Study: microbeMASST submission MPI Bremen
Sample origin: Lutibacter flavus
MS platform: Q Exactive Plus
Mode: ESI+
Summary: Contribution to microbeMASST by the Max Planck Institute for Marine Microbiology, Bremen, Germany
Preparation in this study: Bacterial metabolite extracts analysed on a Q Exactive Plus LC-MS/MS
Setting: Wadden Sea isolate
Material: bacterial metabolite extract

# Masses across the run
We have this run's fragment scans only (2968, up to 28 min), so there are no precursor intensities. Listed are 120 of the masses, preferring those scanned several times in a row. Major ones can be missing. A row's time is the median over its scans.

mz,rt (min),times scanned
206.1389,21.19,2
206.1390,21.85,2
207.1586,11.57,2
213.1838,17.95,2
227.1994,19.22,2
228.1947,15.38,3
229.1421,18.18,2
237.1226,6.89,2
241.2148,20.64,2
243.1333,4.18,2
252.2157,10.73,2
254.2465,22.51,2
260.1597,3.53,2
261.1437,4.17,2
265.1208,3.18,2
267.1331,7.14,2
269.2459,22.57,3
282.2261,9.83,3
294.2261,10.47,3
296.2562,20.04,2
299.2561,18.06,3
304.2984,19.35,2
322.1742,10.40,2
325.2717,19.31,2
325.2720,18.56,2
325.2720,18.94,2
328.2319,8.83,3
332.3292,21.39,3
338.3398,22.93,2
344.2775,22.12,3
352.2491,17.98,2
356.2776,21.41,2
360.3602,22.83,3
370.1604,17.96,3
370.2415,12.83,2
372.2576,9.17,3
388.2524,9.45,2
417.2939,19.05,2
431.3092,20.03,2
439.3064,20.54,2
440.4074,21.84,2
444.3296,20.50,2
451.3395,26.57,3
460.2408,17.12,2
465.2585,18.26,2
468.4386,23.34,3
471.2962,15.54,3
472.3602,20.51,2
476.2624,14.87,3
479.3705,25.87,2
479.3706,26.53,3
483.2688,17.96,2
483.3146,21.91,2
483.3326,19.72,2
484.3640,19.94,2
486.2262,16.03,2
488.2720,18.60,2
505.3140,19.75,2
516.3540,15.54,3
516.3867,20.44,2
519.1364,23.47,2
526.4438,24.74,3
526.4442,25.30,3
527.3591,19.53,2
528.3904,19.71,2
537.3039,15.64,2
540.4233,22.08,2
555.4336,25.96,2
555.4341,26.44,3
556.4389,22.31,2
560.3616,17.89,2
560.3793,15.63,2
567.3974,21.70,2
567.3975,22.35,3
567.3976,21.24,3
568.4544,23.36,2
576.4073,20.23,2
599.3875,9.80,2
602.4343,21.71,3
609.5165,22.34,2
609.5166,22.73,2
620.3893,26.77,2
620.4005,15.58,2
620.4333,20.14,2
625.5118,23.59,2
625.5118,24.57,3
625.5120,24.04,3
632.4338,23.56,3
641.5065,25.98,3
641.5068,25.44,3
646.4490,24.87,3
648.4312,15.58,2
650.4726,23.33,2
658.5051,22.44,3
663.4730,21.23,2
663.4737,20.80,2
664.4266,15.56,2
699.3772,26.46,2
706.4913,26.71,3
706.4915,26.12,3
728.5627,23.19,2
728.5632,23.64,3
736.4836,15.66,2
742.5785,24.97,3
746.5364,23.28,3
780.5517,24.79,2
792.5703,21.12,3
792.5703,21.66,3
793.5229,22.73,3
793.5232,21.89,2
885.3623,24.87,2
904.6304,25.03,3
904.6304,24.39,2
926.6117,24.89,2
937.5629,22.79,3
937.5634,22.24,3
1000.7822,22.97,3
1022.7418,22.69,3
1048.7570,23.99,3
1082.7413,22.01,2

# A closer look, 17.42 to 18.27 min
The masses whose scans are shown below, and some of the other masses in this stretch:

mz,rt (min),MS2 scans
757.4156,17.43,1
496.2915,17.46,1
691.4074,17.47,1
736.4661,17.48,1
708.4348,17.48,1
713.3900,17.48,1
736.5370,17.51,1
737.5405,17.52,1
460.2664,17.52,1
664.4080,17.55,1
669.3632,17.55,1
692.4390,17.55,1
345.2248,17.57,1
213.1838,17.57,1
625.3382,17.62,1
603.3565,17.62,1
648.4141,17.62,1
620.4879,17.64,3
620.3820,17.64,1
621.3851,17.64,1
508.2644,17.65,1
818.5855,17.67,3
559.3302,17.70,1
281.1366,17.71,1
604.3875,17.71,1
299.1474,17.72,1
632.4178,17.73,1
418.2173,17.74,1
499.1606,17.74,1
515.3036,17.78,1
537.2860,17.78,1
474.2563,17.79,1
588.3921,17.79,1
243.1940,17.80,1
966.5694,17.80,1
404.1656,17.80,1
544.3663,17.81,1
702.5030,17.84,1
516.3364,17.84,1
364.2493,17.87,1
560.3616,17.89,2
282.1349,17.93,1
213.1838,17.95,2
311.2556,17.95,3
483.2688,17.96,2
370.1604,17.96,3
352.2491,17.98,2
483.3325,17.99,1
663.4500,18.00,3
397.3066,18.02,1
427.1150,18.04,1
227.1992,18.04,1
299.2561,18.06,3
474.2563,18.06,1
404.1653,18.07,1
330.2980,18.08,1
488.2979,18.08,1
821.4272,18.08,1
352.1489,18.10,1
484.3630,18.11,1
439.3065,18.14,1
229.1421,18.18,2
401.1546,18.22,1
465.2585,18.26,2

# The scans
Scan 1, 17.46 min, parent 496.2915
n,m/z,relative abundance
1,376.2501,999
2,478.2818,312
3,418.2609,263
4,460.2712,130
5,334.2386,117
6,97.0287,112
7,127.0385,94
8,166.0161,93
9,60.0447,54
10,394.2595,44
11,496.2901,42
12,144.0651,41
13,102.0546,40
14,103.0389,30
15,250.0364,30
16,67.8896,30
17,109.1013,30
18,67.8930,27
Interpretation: Neutral losses: H2O to 478.2818, 2 H2O to 460.2712. By mass alone: 127.0385 C6H7O3+, 97.0287 C5H5O2+, 60.0447 C2H6NO+.

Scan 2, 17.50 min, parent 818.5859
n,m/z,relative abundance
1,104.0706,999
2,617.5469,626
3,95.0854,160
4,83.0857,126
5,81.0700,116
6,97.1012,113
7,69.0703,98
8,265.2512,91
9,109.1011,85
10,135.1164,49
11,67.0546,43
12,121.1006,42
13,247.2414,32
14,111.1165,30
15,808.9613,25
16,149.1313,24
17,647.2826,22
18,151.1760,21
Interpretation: By mass alone: 109.1011 C8H13+, 104.0706 C4H10NO2+, 97.1012 C7H13+, 95.0854 C7H11+, 83.0857 C6H11+, 81.0700 C6H9+, 69.0703 C5H9+.

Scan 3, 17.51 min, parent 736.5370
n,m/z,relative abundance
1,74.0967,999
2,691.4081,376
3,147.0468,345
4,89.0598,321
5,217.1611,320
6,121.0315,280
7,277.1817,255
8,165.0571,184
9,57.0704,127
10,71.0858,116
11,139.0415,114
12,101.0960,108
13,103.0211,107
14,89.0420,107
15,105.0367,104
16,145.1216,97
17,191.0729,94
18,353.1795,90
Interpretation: By mass alone: 101.0960 C6H13O+, 89.0598 C4H9O2+, 74.0967 C4H12N+, 71.0858 C5H11+, 57.0704 C4H9+. Possible markers: 89.0598 (polyethylene glycol unit).

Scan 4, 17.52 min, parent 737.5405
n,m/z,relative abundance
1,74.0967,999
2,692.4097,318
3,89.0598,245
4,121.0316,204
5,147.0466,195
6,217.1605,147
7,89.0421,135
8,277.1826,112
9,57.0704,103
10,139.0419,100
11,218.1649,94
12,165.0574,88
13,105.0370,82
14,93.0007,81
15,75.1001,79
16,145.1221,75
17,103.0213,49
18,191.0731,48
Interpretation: By mass alone: 145.1221 C8H17O2+, 89.0598 C4H9O2+, 74.0967 C4H12N+, 57.0704 C4H9+. Possible markers: 89.0598 (polyethylene glycol unit).

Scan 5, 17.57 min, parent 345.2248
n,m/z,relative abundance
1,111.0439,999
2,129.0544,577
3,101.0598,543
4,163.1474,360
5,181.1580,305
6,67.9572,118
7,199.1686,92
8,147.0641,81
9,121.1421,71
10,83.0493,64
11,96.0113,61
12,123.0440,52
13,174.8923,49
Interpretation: Ion C18H33O6+, likely [M+H]+ of C18H32O6; structure open. (p = 0.98).
Ranked candidates for C18H32O6 [M+H]+:
  O=C(O)CCCCCCCCCCCOC(=O)CCCCC(=O)O (in silico): 0.12
  CCCCCCCCCC(CC(=O)O)OC(=O)CCCCC(=O)O (in silico): 0.03
  other: 0.85
Fragment ions:
  83.0493 = C5H7O+
  101.0598 = C5H9O2+
  111.0439 = C6H7O2+
  123.0440 = C7H7O2+
  129.0544 = C6H9O3+
  147.0641 = C6H11O4+
  163.1474 = C12H19+
  181.1580 = C12H21O+
  199.1686 = C12H23O2+

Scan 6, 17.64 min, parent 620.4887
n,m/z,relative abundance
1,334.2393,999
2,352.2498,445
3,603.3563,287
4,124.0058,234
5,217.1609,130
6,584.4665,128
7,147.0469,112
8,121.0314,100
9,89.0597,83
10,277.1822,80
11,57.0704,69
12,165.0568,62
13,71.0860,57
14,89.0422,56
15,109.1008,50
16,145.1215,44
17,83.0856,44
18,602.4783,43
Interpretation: Ion C34H70NO6S+, likely [M+H]+ of C34H69NO6S; structure open. (p = 0.90). Likely class: Fatty Acyls.
Ranked candidates for C34H69NO6S [M+H]+:
  Sulfobacin A, CC(C)CCCCCCCCCCCC(O)CC(=O)NC(CS(=O)(=O)O)C(O)CCCCCCCCCCCC(C)C: 0.54
  CCCCCCCCCCCCCCCC(O)C(=O)NC(CS(=O)(=O)O)C(O)CCCCCCCCCCCCCC: 0.09
  other: 0.37
Fragment ions:
  57.0704 = C4H9+
  71.0860 = C5H11+
  83.0856 = C6H11+
  89.0422 = C4H9S+
  109.1008 = C8H13+
  121.0314 = C4H9O2S+
  124.0058 = C2H6NO3S+
  145.1215 = C8H17O2+
  147.0469 = C6H11O2S+
  217.1609 = C12H25OS+
  277.1822 = C14H29O3S+
  334.2393 = C17H36NO3S+
  352.2498 = C17H38NO4S+
  602.4783 = C34H68NO5S+

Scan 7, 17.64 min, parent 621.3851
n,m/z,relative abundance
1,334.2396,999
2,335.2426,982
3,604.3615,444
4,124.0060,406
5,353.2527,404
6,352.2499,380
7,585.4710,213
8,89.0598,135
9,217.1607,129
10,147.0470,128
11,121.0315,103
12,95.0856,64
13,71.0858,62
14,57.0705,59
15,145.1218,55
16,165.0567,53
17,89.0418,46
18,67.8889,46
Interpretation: Neutral losses: NH3 to 604.3615. By mass alone: 145.1218 C8H17O2+, 95.0856 C7H11+, 89.0598 C4H9O2+, 71.0858 C5H11+.

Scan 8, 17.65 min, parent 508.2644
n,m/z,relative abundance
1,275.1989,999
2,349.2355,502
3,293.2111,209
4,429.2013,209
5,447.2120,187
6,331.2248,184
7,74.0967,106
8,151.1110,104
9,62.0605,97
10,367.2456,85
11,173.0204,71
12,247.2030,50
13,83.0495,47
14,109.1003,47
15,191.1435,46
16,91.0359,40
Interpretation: Ion C23H43NO9P+, likely [M+H]+ of C23H42NO9P; structure open. (p = 0.77).
Ranked candidates for C23H42NO9P [M+H]+:
  CCCc1oc(CCCCCCCCC(=O)OC(CO)COP(=O)(O)OCCN)c(CO)c1C (in silico): 0.13
  other: 0.87
Fragment ions:
  62.0605 = C2H8NO+
  74.0967 = C4H12N+
  83.0495 = C5H7O+
  109.1003 = C8H13+
  151.1110 = C10H15O+
  173.0204 = C3H10O6P+
  191.1435 = C13H19O+
  293.2111 = C18H29O3+
  349.2355 = C21H33O4+
  429.2013 = C21H34O7P+
  447.2120 = C21H36O8P+

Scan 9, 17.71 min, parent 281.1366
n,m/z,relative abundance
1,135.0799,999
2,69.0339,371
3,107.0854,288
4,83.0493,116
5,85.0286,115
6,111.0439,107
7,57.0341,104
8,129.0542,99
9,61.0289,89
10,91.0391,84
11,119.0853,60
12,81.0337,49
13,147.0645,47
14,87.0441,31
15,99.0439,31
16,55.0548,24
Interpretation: Composition C15H21O5+; not identified further. (p = 1.00).
Ranked candidates for C15H22O6 [M+H-H2O]+:
  Cc1ccc(C2OC(CO)C(O)C(C(O)CO)O2)cc1C: 0.27
  Cc1ccc(C2OCC(O)C(C(O)C(O)CO)O2)cc1C: 0.09
  Cc1ccc(C2OCC(O)C(C(O)C(O)CO)O2)c(C)c1: 0.07
  other: 0.57
Fragment ions:
  57.0341 = C3H5O+
  61.0289 = C2H5O2+
  69.0339 = C4H5O+
  81.0337 = C5H5O+
  83.0493 = C5H7O+
  85.0286 = C4H5O2+
  91.0391 = C3H7O3+
  107.0854 = C8H11+
  111.0439 = C6H7O2+
  119.0853 = C9H11+
  129.0542 = C6H9O3+
  135.0799 = C9H11O+
  147.0645 = C6H11O4+

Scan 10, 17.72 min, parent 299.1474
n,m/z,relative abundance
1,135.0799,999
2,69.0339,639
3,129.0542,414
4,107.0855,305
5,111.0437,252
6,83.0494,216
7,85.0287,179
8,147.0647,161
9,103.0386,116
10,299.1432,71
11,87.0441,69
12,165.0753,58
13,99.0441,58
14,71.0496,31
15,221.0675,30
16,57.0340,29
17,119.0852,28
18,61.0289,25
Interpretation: Ion C15H23O6+, likely [M+H]+ of C15H22O6; structure open. (p = 0.98).
Ranked candidates for C15H22O6 [M+H]+:
  Cc1ccc(C2OCC(O)C(C(O)C(O)CO)O2)cc1C: 0.14
  Cc1ccc(C2OC(CO)C(O)C(C(O)CO)O2)cc1C: 0.11
  Cc1ccc(C2OCC(O)C(C(O)C(O)CO)O2)c(C)c1: 0.05
  other: 0.70
Fragment ions:
  69.0339 = C4H5O+
  83.0494 = C5H7O+
  85.0287 = C4H5O2+
  87.0441 = C4H7O2+
  99.0441 = C5H7O2+
  103.0386 = C4H7O3+
  107.0855 = C8H11+
  111.0437 = C6H7O2+
  129.0542 = C6H9O3+
  135.0799 = C9H11O+
  147.0647 = C6H11O4+
  165.0753 = C6H13O5+

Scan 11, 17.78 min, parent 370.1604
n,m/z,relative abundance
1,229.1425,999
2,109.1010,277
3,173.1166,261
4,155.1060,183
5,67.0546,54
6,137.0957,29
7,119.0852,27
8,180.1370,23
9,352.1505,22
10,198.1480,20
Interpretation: Composition C14H29NO8P+; not identified further. (p = 0.99).
Fragment ions:
  67.0546 = C5H7+
  109.1010 = C8H13+
  155.1060 = C9H15O2+
  173.1166 = C9H17O3+
  229.1425 = C12H21O4+

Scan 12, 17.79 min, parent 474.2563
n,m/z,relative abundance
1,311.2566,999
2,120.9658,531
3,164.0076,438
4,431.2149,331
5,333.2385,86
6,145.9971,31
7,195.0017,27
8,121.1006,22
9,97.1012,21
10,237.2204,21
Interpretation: Ion C21H42NNaO7P+, likely [M+Na]+ of C21H42NO7P; structure open. (p = 1.00). Likely class: Glycerophospholipids.
Fragment ions:
  164.0076 = C2H8NNaO4P+
  311.2566 = C19H35O3+
  333.2385 = C19H34NaO3+
  431.2149 = C19H37NaO7P+

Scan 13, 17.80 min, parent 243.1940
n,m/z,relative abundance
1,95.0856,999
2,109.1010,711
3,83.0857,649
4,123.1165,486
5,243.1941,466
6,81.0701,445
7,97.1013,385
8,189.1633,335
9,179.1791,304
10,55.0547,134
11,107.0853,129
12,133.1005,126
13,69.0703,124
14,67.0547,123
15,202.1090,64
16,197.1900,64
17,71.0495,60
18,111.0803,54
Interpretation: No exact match. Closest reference: Brassylic acid, O=C(O)CCCCCCCCCCCC(=O)O ([M+H-H2O]+ 227.1642), shifted by +16.0313 (+CH4). Ion formula C14H27O3+. The formula is firmer than the structure.
Fragment ions:
  81.0701 = C6H9+
  83.0857 = C6H11+
  95.0856 = C7H11+
  97.1013 = C7H13+
  107.0853 = C8H11+
  109.1010 = C8H13+
  111.0803 = C7H11O+
  123.1165 = C9H15+
  133.1005 = C10H13+
  179.1791 = C13H23+
  189.1633 = C14H21+
  197.1900 = C13H25O+
  243.1941 = precursor

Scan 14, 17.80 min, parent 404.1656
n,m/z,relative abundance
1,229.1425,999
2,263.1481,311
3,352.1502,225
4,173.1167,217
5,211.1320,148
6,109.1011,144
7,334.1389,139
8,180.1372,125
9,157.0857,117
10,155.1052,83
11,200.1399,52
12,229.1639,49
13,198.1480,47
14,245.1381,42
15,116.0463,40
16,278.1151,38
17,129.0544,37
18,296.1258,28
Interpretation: Neutral losses: C2H8NO4P to 263.1481. By mass alone: 173.1167 C9H17O3+, 157.0857 C8H13O3+, 109.1011 C8H13+.

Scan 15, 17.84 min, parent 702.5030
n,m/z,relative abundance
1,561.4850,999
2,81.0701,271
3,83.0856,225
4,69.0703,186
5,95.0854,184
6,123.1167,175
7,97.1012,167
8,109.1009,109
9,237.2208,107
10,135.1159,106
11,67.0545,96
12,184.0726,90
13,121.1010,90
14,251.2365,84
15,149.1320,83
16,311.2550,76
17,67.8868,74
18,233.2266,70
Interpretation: Composition C38H73NO8P+; not identified further. (p = 1.00).
Fragment ions:
  67.0545 = C5H7+
  69.0703 = C5H9+
  81.0701 = C6H9+
  83.0856 = C6H11+
  95.0854 = C7H11+
  97.1012 = C7H13+
  109.1009 = C8H13+
  121.1010 = C9H13+
  123.1167 = C9H15+
  135.1159 = C10H15+
  149.1320 = C11H17+
  184.0726 = C5H15NO4P+
  233.2266 = C17H29+
  237.2208 = C16H29O+
  251.2365 = C17H31O+
  561.4850 = C36H65O4+

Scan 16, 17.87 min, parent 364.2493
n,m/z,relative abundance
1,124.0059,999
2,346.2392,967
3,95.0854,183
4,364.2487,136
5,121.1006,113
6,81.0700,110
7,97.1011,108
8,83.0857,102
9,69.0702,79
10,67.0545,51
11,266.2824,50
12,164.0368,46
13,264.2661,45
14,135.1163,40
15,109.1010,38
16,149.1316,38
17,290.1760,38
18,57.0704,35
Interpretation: Formula only (level 4): C18H37NO4S, [M+H]+.
Fragment ions:
  67.0545 = C5H7+
  69.0702 = C5H9+
  81.0700 = C6H9+
  83.0857 = C6H11+
  95.0854 = C7H11+
  97.1011 = C7H13+
  121.1006 = C9H13+
  124.0059 = C2H6NO3S+
  135.1163 = C10H15+
  164.0368 = C5H10NO3S+
  346.2392 = C18H36NO3S+
  364.2487 = precursor

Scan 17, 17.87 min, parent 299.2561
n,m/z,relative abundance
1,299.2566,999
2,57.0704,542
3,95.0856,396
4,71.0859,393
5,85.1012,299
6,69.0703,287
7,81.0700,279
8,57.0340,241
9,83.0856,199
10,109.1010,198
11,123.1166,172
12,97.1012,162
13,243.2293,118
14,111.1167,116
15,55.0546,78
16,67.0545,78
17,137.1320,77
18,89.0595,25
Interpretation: Composition C18H35O3+; not identified further. (p = 1.00).
Fragment ions:
  55.0546 = C4H7+
  57.0340 = C3H5O+
  57.0704 = C4H9+
  67.0545 = C5H7+
  69.0703 = C5H9+
  71.0859 = C5H11+
  81.0700 = C6H9+
  83.0856 = C6H11+
  85.1012 = C6H13+
  95.0856 = C7H11+
  97.1012 = C7H13+
  109.1010 = C8H13+
  111.1167 = C8H15+
  123.1166 = C9H15+
  137.1320 = C10H17+
  299.2566 = precursor

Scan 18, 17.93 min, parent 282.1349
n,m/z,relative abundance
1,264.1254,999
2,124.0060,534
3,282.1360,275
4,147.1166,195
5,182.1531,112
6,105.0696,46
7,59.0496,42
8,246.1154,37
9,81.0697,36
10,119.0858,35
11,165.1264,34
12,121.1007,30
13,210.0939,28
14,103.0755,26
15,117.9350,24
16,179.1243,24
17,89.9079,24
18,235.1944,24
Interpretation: Neutral losses: H2O to 264.1254. Formula candidates: C11H24NO5S+ 0.81. If right, neutral C11H23NO5S, [M+H]+. If C11H24NO5S+: peaks explained: 264.1254 C11H22NO4S+, 182.1531 C11H20NO+, 147.1166 C11H15+, 124.0060 C2H6NO3S+, 105.0696 C8H9+, 59.0496 C3H7O+.

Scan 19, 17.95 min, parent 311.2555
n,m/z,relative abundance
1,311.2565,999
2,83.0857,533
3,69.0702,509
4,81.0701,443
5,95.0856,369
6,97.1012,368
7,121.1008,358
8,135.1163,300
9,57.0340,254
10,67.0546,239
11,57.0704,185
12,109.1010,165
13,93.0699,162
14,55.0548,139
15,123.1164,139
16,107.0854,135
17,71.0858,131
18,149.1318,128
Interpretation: Composition C19H35O3+; not identified further. (p = 1.00).
Fragment ions:
  55.0548 = C4H7+
  57.0340 = C3H5O+
  57.0704 = C4H9+
  67.0546 = C5H7+
  69.0702 = C5H9+
  71.0858 = C5H11+
  81.0701 = C6H9+
  83.0857 = C6H11+
  93.0699 = C7H9+
  95.0856 = C7H11+
  97.1012 = C7H13+
  107.0854 = C8H11+
  109.1010 = C8H13+
  121.1008 = C9H13+
  123.1164 = C9H15+
  135.1163 = C10H15+
  149.1318 = C11H17+
  311.2565 = precursor

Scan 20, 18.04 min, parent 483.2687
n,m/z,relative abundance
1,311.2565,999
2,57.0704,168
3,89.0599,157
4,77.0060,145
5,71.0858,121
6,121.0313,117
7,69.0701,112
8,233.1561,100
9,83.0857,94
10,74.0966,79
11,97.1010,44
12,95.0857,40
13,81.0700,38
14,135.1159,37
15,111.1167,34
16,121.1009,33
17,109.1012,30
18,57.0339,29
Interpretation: Ion C22H44O9P+, likely [M+H]+ of C22H43O9P; structure open. (p = 0.89).
Fragment ions:
  57.0704 = C4H9+
  69.0701 = C5H9+
  71.0858 = C5H11+
  83.0857 = C6H11+
  89.0599 = C4H9O2+
  95.0857 = C7H11+
  97.1010 = C7H13+
  311.2565 = C19H35O3+

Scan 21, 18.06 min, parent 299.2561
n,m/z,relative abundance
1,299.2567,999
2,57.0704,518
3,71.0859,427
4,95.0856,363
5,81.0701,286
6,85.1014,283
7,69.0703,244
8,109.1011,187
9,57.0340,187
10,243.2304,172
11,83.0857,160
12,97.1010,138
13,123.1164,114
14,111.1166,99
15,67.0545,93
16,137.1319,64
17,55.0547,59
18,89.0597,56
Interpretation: Composition C18H35O3+; not identified further. (p = 1.00).
Fragment ions:
  55.0547 = C4H7+
  57.0340 = C3H5O+
  57.0704 = C4H9+
  67.0545 = C5H7+
  69.0703 = C5H9+
  71.0859 = C5H11+
  81.0701 = C6H9+
  83.0857 = C6H11+
  85.1014 = C6H13+
  95.0856 = C7H11+
  97.1010 = C7H13+
  109.1011 = C8H13+
  111.1166 = C8H15+
  123.1164 = C9H15+
  137.1319 = C10H17+
  299.2567 = precursor

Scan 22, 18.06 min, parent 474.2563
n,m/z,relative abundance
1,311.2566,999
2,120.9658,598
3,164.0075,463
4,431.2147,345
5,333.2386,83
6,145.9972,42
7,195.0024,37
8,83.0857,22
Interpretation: Ion C21H42NNaO7P+, likely [M+Na]+ of C21H42NO7P; structure open. (p = 0.99).
Fragment ions:
  145.9972 = C2H6NNaO3P+
  164.0075 = C2H8NNaO4P+
  311.2566 = C19H35O3+
  333.2386 = C19H34NaO3+
  431.2147 = C19H37NaO7P+

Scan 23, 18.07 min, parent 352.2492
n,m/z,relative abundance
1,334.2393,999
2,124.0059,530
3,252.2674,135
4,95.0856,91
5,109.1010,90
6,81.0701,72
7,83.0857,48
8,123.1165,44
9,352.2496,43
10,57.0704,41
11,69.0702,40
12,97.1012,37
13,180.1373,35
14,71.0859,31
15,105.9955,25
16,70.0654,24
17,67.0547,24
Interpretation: Ion C17H38NO4S+, likely [M+H]+ of C17H37NO4S; structure open. (p = 0.99).
Fragment ions:
  57.0704 = C4H9+
  69.0702 = C5H9+
  81.0701 = C6H9+
  83.0857 = C6H11+
  95.0856 = C7H11+
  109.1010 = C8H13+
  123.1165 = C9H15+
  124.0059 = C2H6NO3S+
  252.2674 = C17H34N+
  334.2393 = C17H36NO3S+
  352.2496 = precursor

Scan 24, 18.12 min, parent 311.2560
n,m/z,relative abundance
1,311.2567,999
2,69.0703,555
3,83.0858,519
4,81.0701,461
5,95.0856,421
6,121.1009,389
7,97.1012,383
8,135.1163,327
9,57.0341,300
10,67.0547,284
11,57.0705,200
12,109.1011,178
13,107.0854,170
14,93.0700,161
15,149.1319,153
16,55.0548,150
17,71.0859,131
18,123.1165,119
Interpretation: Composition C19H35O3+; not identified further. (p = 1.00). Likely class: Glycerolipids.
Fragment ions:
  55.0548 = C4H7+
  57.0341 = C3H5O+
  57.0705 = C4H9+
  67.0547 = C5H7+
  69.0703 = C5H9+
  71.0859 = C5H11+
  81.0701 = C6H9+
  83.0858 = C6H11+
  93.0700 = C7H9+
  95.0856 = C7H11+
  97.1012 = C7H13+
  107.0854 = C8H11+
  109.1011 = C8H13+
  121.1009 = C9H13+
  123.1165 = C9H15+
  135.1163 = C10H15+
  149.1319 = C11H17+
  311.2567 = precursor

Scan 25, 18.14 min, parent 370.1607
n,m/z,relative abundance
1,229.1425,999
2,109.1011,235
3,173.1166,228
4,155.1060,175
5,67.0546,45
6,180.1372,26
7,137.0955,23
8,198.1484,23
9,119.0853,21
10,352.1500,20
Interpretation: Composition C14H29NO8P+; not identified further. (p = 0.99).
Fragment ions:
  67.0546 = C5H7+
  109.1011 = C8H13+
  155.1060 = C9H15O2+
  173.1166 = C9H17O3+
  229.1425 = C12H21O4+

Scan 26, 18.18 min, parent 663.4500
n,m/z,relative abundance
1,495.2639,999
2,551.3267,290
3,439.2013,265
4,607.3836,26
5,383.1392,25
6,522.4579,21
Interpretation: Putatively Tris(2,4-di-tert-butylphenyl)phosphate (C42H63O4P, [M+H]+): CC(C)(C)c1ccc(OP(=O)(Oc2ccc(C(C)(C)C)cc2C(C)(C)C)Oc2ccc(C(C)(C)C)cc2C(C)(C)C)c(C(C)(C)C)c1.
Fragment ions:
  383.1392 = C22H24O4P+
  439.2013 = C26H32O4P+
  495.2639 = C30H40O4P+
  551.3267 = C34H48O4P+

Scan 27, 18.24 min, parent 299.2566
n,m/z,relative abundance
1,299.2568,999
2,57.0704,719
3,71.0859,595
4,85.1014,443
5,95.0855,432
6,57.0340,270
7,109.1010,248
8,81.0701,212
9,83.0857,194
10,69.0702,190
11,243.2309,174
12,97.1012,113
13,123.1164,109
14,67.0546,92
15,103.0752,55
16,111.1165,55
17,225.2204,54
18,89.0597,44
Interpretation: Composition C18H35O3+; not identified further. (p = 1.00).
Fragment ions:
  57.0340 = C3H5O+
  57.0704 = C4H9+
  67.0546 = C5H7+
  69.0702 = C5H9+
  71.0859 = C5H11+
  81.0701 = C6H9+
  83.0857 = C6H11+
  85.1014 = C6H13+
  95.0855 = C7H11+
  97.1012 = C7H13+
  103.0752 = C5H11O2+
  109.1010 = C8H13+
  111.1165 = C8H15+
  123.1164 = C9H15+
  225.2204 = C15H29O+
  243.2309 = C15H31O2+
  299.2568 = precursor

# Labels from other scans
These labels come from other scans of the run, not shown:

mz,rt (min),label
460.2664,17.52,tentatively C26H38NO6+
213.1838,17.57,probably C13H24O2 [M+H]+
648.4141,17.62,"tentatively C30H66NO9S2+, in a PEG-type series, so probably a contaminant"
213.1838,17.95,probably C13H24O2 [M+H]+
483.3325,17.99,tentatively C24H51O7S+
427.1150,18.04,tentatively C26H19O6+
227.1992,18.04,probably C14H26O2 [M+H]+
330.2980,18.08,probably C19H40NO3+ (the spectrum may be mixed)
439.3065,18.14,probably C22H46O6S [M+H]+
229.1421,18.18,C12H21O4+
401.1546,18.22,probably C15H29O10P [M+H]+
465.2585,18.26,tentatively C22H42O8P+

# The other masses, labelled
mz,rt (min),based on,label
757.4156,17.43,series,"likely a PEG-type polymer or detergent, one of a series 44.026 Da apart in neutral mass"
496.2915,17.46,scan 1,unknown
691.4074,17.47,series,"likely a PEG-type polymer or detergent, one of a series 44.026 Da apart in neutral mass"
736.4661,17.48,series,"likely a PEG-type polymer or detergent, one of a series 44.026 Da apart in neutral mass"
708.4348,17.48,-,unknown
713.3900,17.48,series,"likely a PEG-type polymer or detergent, one of a series 44.026 Da apart in neutral mass"
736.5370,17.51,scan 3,unknown
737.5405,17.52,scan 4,unknown
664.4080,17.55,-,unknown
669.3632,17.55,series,"likely a PEG-type polymer or detergent, one of a series 44.026 Da apart in neutral mass"
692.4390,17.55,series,"likely a PEG-type polymer or detergent, one of a series 44.026 Da apart in neutral mass"
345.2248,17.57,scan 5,probably C18H32O6 [M+H]+
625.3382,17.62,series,"likely a PEG-type polymer or detergent, one of a series 44.026 Da apart in neutral mass"
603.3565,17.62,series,"likely a PEG-type polymer or detergent, one of a series 44.026 Da apart in neutral mass"
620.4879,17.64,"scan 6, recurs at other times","probably C34H69NO6S [M+H]+ (perhaps background, or a peak's tail)"
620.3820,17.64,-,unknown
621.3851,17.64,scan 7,unknown
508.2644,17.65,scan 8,probably C23H42NO9P [M+H]+
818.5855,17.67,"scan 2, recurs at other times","unknown (perhaps background, or a peak's tail)"
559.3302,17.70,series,"likely a PEG-type polymer or detergent, one of a series 44.026 Da apart in neutral mass"
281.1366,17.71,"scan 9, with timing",probably [M+H-H2O]+ of the molecule that gives 299.1474 (C15H22O6)
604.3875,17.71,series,"likely a PEG-type polymer or detergent, one of a series 44.026 Da apart in neutral mass"
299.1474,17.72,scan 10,probably C15H22O6 [M+H]+
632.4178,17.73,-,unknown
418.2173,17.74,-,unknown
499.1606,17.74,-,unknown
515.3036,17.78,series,"likely a PEG-type polymer or detergent, one of a series 44.026 Da apart in neutral mass"
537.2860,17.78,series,"likely a PEG-type polymer or detergent, one of a series 44.026 Da apart in neutral mass"
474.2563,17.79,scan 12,probably C21H42NO7P [M+Na]+
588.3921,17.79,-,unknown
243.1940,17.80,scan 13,C14H27O3+
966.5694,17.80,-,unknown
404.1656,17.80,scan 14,unknown
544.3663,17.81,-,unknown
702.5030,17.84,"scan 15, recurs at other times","C38H73NO8P+ (perhaps background, or a peak's tail)"
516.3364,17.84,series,"likely a PEG-type polymer or detergent, one of a series 44.026 Da apart in neutral mass"
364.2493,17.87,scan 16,probably C18H37NO4S [M+H]+
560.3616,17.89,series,"likely a PEG-type polymer or detergent, one of a series 44.026 Da apart in neutral mass"
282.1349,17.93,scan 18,unknown
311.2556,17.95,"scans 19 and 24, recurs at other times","C19H35O3+ (perhaps background, or a peak's tail)"
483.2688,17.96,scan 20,probably C22H43O9P [M+H]+
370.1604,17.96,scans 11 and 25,C14H29NO8P+
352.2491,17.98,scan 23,probably C17H37NO4S [M+H]+
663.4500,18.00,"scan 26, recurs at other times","putatively Tris(2,4-di-tert-butylphenyl)phosphate, C42H63O4P [M+H]+, usually a lab contaminant (perhaps background, or a peak's tail)"
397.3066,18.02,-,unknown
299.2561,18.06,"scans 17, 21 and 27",C18H35O3+
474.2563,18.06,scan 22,probably C21H42NO7P [M+Na]+
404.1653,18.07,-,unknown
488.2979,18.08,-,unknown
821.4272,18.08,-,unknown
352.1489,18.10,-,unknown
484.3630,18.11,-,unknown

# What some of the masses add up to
- At 17.72 min, 2 masses probably come from one molecule, C15H22O6: 299.1474 [M+H]+ and 281.1366 [M+H-H2O]+.